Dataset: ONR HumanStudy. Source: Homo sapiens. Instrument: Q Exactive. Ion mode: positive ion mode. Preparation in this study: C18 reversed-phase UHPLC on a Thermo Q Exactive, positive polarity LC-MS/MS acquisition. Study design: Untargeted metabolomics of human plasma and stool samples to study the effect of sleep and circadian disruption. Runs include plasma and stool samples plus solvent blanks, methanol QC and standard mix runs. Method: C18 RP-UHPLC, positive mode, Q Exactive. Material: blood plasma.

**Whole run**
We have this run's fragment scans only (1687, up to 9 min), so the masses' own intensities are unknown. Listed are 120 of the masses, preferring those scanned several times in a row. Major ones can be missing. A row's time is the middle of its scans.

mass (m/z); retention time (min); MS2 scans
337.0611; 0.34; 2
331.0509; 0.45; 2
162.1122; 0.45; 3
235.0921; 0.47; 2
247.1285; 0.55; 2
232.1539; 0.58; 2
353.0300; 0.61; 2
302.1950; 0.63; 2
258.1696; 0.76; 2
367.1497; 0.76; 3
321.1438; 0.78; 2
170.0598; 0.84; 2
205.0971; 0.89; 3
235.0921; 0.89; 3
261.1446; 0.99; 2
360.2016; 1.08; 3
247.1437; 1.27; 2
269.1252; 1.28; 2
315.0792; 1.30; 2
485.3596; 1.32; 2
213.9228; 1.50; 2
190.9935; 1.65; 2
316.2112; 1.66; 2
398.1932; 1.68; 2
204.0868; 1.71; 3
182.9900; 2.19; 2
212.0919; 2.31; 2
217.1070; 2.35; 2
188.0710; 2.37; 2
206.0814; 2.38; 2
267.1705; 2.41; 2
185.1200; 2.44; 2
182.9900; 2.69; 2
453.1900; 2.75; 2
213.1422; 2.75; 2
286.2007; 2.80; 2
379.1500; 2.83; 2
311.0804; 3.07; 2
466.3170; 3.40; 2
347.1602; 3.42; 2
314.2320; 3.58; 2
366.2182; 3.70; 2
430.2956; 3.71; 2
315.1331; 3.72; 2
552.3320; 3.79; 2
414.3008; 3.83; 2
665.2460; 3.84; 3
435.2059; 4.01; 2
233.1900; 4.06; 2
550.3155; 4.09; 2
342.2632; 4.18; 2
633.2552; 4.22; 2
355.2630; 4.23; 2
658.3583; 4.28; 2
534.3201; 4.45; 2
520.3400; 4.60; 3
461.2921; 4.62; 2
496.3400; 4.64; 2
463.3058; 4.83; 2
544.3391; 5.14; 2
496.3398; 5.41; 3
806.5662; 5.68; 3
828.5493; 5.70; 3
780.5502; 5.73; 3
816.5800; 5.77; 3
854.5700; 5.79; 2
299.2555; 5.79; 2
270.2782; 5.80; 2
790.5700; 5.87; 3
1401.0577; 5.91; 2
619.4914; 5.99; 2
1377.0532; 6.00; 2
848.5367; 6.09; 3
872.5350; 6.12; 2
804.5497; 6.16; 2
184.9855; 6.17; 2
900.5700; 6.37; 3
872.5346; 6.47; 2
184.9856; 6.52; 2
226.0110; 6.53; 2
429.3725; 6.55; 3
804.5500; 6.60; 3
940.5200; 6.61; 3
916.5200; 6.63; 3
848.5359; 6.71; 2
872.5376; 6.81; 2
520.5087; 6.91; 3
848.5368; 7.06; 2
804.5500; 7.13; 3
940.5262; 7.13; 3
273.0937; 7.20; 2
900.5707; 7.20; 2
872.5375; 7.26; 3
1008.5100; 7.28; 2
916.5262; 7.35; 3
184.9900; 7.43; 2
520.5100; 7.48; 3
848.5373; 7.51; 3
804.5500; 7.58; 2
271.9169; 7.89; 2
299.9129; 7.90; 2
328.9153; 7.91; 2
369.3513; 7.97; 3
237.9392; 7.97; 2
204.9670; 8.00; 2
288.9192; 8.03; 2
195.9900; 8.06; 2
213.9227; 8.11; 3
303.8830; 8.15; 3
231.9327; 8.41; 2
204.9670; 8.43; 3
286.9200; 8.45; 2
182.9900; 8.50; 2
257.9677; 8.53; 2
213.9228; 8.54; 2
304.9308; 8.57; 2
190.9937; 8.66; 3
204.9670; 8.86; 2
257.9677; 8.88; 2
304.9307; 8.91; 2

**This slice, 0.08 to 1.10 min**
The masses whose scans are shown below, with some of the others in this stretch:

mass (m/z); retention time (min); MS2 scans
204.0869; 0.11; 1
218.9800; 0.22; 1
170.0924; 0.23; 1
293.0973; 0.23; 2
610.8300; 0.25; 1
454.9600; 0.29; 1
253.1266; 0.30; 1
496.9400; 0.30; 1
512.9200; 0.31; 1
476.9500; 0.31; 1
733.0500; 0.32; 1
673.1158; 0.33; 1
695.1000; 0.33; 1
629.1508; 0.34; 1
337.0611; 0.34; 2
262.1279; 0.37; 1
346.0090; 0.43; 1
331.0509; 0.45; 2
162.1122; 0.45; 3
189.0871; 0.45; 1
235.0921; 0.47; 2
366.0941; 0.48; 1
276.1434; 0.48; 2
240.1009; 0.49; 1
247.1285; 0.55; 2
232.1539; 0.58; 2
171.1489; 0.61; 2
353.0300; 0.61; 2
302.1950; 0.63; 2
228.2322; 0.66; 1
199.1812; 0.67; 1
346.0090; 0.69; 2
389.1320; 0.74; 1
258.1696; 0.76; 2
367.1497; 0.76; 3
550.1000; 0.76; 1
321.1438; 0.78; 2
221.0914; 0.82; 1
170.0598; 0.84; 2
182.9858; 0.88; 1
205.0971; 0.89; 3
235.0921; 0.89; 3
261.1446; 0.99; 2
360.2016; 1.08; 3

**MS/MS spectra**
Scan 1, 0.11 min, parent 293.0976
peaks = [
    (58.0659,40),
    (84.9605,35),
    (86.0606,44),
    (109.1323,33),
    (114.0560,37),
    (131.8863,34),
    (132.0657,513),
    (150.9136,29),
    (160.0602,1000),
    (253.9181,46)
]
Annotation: [M+H]+ of C10H16N2O8; probably EDTA, O=C(O)CN(CCN(CC(=O)O)CC(=O)O)CC(=O)O or a near isomer. (p = 0.84). Likely class: Carboxylic acids and derivatives.
Candidates for C10H16N2O8 [M+H]+, with the chance of each: EDTA, O=C(O)CN(CCN(CC(=O)O)CC(=O)O)CC(=O)O 47% | not listed 53%
Assigned peaks: m/z 160.0602 C6H10NO4+ (loss of C4H7NO4) | m/z 132.0657 C5H10NO3+ (loss of C5H7NO5) | m/z 86.0606 C4H8NO+ | m/z 58.0659 C3H8N+

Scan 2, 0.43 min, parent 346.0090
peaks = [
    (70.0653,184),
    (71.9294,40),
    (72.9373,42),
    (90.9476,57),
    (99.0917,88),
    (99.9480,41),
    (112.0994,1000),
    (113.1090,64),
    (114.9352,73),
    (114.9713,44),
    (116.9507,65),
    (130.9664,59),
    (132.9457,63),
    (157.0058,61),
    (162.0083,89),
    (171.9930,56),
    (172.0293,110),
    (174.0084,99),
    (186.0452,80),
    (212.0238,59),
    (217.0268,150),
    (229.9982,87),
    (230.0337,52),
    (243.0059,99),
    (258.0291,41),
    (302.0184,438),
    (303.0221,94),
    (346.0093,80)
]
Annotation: Neutral losses: CO2 to 302.0184. Small ions: 99.0917 C5H11N2+, 70.0653 C4H8N+.

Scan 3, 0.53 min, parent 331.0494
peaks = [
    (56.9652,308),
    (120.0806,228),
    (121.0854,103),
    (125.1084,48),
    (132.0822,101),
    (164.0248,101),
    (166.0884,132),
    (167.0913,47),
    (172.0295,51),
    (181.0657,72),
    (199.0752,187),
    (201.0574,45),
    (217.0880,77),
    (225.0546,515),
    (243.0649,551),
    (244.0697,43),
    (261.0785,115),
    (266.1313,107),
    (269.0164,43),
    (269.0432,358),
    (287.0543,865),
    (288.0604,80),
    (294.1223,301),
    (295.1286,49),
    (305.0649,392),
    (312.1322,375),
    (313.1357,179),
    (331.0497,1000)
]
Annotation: Likely metal adduct ion. (p = 0.50)

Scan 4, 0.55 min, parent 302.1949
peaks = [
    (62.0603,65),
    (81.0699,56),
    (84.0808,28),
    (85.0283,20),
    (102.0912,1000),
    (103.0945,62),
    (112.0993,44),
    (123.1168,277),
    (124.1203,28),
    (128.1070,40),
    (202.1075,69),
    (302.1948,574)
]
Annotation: [M+H]+ of C15H27NO5; best candidate, uncertain: CC1(C)CC(OC(=O)CCC(=O)O)CC(C)(C)N1CCO. (p = 0.65).
Candidates for C15H27NO5 [M+H]+, with the chance of each: CC1(C)CC(OC(=O)CCC(=O)O)CC(C)(C)N1CCO 65% | CC1(C)CC(O)CC(C)(C)N1CCOC(=O)CCC(=O)O 5% | CCON1C(C)(C)CC(OC(=O)CCC(=O)O)CC1(C)C 4% | CC(O)N1C(C)(C)CC(OC(=O)CCC(=O)O)CC1(C)C 3% | not listed 23%
Assigned peaks: m/z 302.1948 C15H28NO5+ (precursor) | m/z 202.1075 C9H16NO4+ (loss of C6H12O) | m/z 128.1070 C7H14NO+ (loss of C8H14O4) | m/z 123.1168 C9H15+ (loss of C6H13NO5) | m/z 102.0912 C5H12NO+ | m/z 81.0699 C6H9+ | m/z 62.0603 C2H8NO+

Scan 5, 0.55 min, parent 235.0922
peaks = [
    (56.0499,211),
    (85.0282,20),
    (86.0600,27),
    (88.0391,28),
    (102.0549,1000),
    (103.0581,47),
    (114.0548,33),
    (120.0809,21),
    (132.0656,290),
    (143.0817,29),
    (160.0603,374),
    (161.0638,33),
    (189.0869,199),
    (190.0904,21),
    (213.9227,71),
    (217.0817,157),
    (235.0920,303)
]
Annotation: Likely Ethylenediaminetriacetic acid, O=C(O)CNCCN(CC(=O)O)CC(=O)O (C8H14N2O6, [M+H]+). (p = 0.71). Likely class: Carboxylic acids and derivatives.
Candidates for C8H14N2O6 [M+H]+, with the chance of each: Ethylenediaminetriacetic acid, O=C(O)CNCCN(CC(=O)O)CC(=O)O 71% | not listed 29%
Assigned peaks: m/z 235.0920 C8H15N2O6+ (precursor) | m/z 217.0817 C8H13N2O5+ (loss of H2O) | m/z 189.0869 C7H13N2O4+ (loss of CH2O2) | m/z 160.0603 C6H10NO4+ from *CCN(CC(=O)O)CC(=O)O | m/z 132.0656 C5H10NO3+ (loss of C3H5NO3) | m/z 102.0549 C4H8NO2+ from *CCNCC(=O)O | m/z 56.0499 C3H6N+ (loss of C5H9NO6)

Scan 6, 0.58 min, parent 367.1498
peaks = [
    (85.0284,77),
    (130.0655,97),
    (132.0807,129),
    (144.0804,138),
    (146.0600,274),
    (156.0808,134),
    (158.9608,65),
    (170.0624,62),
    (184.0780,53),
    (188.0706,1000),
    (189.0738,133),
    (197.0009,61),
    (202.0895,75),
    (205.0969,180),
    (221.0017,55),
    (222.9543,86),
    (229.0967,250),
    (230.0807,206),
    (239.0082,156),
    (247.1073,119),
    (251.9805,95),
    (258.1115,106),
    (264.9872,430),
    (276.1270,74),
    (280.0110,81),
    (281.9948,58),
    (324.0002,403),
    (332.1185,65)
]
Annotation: [M+H]+ of C17H22N2O7; best candidate, uncertain: Tryptophan 2-C-mannoside, NC(Cc1c(C2OC(CO)C(O)C(O)C2O)[nH]c2ccccc12)C(=O)O. (p = 0.54).
Candidates for C17H22N2O7 [M+H]+, with the chance of each: Tryptophan 2-C-mannoside, NC(Cc1c(C2OC(CO)C(O)C(O)C2O)[nH]c2ccccc12)C(=O)O 54% | 1-beta-D-Glucopyranosyl-L-tryptophan, NC(Cc1cn(C2OC(CO)C(O)C(O)C2O)c2ccccc12)C(=O)O 17% | not listed 29%
Assigned peaks: m/z 258.1115 C15H16NO3+ (loss of C2H7NO4) | m/z 247.1073 C13H15N2O3+ (loss of C4H8O4) | m/z 230.0807 C13H12NO3+ (loss of C4H11NO4) | m/z 229.0967 C13H13N2O2+ (loss of C4H10O5) | m/z 205.0969 C11H13N2O2+ (loss of C6H10O5) | m/z 188.0706 C11H10NO2+ (loss of C6H13NO5) | m/z 156.0808 C11H10N+ | m/z 146.0600 C9H8NO+ | m/z 144.0804 C10H10N+ | m/z 132.0807 C9H10N+ | m/z 130.0655 C9H8N+ | m/z 85.0284 C4H5O2+

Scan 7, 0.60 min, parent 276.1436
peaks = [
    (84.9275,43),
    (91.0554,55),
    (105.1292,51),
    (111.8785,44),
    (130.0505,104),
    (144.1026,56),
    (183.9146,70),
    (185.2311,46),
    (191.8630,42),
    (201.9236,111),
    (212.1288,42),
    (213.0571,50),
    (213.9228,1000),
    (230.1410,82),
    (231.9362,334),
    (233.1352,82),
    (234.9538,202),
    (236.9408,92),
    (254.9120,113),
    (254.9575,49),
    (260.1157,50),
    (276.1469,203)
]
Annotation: Small ions: 144.1026 C7H14NO2+, 130.0505 C5H8NO3+.

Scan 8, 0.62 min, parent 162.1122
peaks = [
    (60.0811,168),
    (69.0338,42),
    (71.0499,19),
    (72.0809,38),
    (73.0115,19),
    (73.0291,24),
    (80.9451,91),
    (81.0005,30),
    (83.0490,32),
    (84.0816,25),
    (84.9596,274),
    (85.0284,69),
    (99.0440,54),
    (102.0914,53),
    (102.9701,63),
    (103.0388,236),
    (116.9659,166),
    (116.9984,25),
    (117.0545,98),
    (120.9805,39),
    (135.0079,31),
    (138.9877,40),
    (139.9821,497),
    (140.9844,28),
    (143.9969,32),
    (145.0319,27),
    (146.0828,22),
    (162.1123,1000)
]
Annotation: Ion formula C7H16NO3+; adduct and structure open.

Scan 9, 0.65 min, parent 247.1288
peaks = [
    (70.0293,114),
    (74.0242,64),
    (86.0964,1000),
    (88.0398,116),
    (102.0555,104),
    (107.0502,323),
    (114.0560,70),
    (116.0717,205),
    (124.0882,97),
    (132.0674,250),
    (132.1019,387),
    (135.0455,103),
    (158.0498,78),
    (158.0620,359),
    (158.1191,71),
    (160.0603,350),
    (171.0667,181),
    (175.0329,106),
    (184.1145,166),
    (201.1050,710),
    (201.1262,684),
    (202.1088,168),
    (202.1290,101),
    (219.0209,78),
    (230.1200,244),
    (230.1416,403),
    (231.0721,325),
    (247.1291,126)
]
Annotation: C10H19N2O5+; most likely C10H18N2O5 as [M+H]+. No structure assigned.

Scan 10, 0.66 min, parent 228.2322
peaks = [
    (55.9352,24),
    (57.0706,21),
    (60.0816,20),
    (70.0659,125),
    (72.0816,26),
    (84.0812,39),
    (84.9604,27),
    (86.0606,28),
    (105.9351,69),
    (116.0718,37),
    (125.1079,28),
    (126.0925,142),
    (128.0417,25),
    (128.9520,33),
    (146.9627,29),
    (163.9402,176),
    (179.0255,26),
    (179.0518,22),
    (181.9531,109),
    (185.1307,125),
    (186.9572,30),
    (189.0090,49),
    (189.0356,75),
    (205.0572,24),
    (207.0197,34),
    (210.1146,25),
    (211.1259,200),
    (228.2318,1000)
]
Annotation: Ion formula probably C14H30NO+. A better scan would help confirm this.

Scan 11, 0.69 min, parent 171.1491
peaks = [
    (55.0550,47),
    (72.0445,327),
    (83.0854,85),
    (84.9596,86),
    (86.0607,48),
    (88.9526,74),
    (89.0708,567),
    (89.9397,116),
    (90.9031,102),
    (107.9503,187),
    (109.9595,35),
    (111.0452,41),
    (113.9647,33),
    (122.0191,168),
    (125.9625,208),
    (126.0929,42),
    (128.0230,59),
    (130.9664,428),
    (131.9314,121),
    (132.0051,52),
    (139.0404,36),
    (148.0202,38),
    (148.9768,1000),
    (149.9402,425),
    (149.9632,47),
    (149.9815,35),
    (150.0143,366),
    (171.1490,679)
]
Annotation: Ion formula probably C9H19N2O+. A better scan would help confirm this. Some main peaks are unassigned, so the spectrum may be mixed.

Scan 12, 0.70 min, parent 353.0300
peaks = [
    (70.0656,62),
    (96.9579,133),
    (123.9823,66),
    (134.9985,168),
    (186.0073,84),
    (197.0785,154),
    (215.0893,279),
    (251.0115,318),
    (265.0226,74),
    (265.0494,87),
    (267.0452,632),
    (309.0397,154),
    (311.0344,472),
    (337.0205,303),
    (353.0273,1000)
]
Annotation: Neutral losses: CO2 to 309.0397. Small ions: 70.0656 C4H8N+.

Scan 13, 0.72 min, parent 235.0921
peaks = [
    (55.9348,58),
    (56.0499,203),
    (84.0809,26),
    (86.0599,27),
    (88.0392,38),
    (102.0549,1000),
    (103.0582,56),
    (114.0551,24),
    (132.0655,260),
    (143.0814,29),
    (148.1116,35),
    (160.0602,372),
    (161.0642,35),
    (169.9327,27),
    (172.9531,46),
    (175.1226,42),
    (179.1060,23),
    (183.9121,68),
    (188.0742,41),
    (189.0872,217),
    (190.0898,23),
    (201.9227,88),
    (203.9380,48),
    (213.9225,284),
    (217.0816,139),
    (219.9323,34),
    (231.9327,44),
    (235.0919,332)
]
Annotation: Likely Ethylenediaminetriacetic acid, O=C(O)CNCCN(CC(=O)O)CC(=O)O (C8H14N2O6, [M+H]+). (p = 0.72).
Candidates for C8H14N2O6 [M+H]+, with the chance of each: Ethylenediaminetriacetic acid, O=C(O)CNCCN(CC(=O)O)CC(=O)O 72% | not listed 28%
Assigned peaks: m/z 235.0919 C8H15N2O6+ (precursor) | m/z 217.0816 C8H13N2O5+ (loss of H2O) | m/z 189.0872 C7H13N2O4+ (loss of CH2O2) | m/z 160.0602 C6H10NO4+ from *CCN(CC(=O)O)CC(=O)O | m/z 132.0655 C5H10NO3+ (loss of C3H5NO3) | m/z 102.0549 C4H8NO2+ from *CCNCC(=O)O | m/z 56.0499 C3H6N+ (loss of C5H9NO6)

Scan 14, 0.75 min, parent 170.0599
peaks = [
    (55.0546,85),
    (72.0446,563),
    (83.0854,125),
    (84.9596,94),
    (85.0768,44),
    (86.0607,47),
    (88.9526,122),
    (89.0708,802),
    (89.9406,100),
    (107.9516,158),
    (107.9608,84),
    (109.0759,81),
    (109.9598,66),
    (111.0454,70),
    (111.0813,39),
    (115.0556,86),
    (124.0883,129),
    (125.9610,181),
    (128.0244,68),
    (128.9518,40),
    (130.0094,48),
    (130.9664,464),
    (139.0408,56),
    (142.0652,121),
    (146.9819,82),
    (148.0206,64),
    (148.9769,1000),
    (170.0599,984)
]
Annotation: Ion formula probably C11H8NO+. The call may need more than this one scan. Some main peaks are unassigned, so the spectrum may be mixed.

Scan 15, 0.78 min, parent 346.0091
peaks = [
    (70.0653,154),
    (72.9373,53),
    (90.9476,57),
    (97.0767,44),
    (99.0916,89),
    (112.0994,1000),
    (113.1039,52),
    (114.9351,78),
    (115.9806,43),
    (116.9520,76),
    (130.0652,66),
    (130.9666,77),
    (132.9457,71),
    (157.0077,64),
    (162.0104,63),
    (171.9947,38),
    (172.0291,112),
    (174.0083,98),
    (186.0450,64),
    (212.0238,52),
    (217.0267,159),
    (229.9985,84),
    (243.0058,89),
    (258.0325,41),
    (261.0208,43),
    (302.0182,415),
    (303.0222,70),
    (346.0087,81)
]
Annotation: Neutral losses: CO2 to 302.0182. Small ions: 130.0652 C9H8N+, 99.0916 C5H11N2+, 70.0653 C4H8N+.

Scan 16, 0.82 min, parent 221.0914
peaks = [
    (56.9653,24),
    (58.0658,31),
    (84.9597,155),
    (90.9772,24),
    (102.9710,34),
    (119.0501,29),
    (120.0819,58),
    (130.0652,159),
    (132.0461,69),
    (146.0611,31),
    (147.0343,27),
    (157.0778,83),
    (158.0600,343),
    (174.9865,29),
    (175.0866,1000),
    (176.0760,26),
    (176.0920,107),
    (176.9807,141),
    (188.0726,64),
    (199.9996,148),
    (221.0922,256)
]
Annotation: C11H13N2O3+; most likely C11H12N2O3 as [M+H]+. No structure assigned. A better scan would help confirm this. (p = 0.80).
Candidates for C11H12N2O3 [M+H]+, with the chance of each: Oxindolylalanine, NC(CC1C(=O)Nc2ccccc21)C(=O)O 7% | 2-hydroxy-tryptophan, NC(Cc1c(O)[nH]c2ccccc12)C(=O)O 5% | not listed 88%
Assigned peaks: m/z 221.0922 C11H13N2O3+ (precursor) | m/z 175.0866 C10H11N2O+ (loss of CH2O2) | m/z 158.0600 C10H8NO+ (loss of CH5NO2) | m/z 130.0652 C9H8N+ (loss of C2H5NO3)

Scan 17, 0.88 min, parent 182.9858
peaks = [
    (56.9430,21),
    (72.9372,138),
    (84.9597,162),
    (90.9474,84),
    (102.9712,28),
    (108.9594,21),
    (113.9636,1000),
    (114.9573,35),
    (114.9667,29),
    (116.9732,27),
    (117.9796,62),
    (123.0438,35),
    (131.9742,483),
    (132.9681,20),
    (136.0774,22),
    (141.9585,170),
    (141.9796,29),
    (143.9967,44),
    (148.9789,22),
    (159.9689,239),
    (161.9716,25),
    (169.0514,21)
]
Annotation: Likely inorganic or metal-containing ion. (p = 0.80)

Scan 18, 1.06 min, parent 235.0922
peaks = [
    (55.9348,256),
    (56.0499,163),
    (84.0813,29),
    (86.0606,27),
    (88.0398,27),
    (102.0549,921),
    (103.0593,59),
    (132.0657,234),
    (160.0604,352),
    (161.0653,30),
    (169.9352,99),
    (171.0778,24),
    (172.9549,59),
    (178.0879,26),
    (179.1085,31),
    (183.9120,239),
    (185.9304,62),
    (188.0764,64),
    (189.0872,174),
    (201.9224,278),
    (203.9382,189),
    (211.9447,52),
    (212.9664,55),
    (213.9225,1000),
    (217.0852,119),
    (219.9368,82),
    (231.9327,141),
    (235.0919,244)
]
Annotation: Ion formula C8H15N2O6+; adduct and structure open.

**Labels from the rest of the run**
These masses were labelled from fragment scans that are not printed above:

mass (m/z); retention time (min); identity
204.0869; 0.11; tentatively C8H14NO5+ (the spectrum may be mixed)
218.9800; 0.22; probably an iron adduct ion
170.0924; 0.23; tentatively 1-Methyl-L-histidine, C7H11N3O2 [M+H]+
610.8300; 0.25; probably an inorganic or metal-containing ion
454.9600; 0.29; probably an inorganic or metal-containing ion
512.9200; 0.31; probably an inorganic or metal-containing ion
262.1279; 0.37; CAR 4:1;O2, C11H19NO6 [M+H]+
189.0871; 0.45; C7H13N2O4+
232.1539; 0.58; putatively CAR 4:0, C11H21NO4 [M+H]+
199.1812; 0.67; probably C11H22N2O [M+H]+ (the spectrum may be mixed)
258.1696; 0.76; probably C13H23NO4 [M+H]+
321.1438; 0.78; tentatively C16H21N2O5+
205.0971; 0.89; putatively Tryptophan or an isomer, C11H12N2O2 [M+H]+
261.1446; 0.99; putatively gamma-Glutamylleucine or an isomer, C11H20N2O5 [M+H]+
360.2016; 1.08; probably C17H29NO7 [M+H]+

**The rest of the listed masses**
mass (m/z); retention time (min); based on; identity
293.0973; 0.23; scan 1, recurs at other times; likely EDTA or an isomer, C10H16N2O8 [M+H]+, usually a lab contaminant (perhaps background, or a peak's tail)
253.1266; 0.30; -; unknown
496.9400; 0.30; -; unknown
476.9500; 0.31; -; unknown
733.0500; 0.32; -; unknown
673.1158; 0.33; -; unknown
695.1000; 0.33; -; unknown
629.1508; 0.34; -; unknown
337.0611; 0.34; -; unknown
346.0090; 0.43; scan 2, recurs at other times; unknown (perhaps background, or a peak's tail)
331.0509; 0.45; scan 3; probably a metal adduct ion
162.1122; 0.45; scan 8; probably C7H16NO3+
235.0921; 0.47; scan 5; likely Ethylenediaminetriacetic acid, C8H14N2O6 [M+H]+
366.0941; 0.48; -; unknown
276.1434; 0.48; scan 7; unknown
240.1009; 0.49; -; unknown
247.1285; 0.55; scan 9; probably C10H18N2O5 [M+H]+
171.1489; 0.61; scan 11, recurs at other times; tentatively C9H19N2O+ (the spectrum may be mixed) (perhaps background, or a peak's tail)
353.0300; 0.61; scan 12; unknown
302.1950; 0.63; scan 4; tentatively CC1(C)CC(OC(=O)CCC(=O)O)CC(C)(C)N1CCO, C15H27NO5 [M+H]+, usually a lab contaminant
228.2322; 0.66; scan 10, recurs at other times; tentatively C14H30NO+ (perhaps background, or a peak's tail)
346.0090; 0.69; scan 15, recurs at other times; unknown (perhaps background, or a peak's tail)
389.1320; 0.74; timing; probably [M+Na]+ of the molecule that gives 367.1497 (tentatively Tryptophan 2-C-mannoside)
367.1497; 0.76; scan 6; tentatively Tryptophan 2-C-mannoside, C17H22N2O7 [M+H]+
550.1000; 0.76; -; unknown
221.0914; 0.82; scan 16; probably C11H12N2O3 [M+H]+
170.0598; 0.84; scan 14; tentatively C11H8NO+ (the spectrum may be mixed)
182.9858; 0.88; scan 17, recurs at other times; probably an inorganic or metal-containing ion (perhaps background, or a peak's tail)
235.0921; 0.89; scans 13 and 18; likely Ethylenediaminetriacetic acid, C8H14N2O6 [M+H]+

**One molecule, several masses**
- At 0.76 min, 2 masses probably come from one molecule, tentatively Tryptophan 2-C-mannoside (C17H22N2O7): 367.1497 [M+H]+ and 389.1320 [M+Na]+.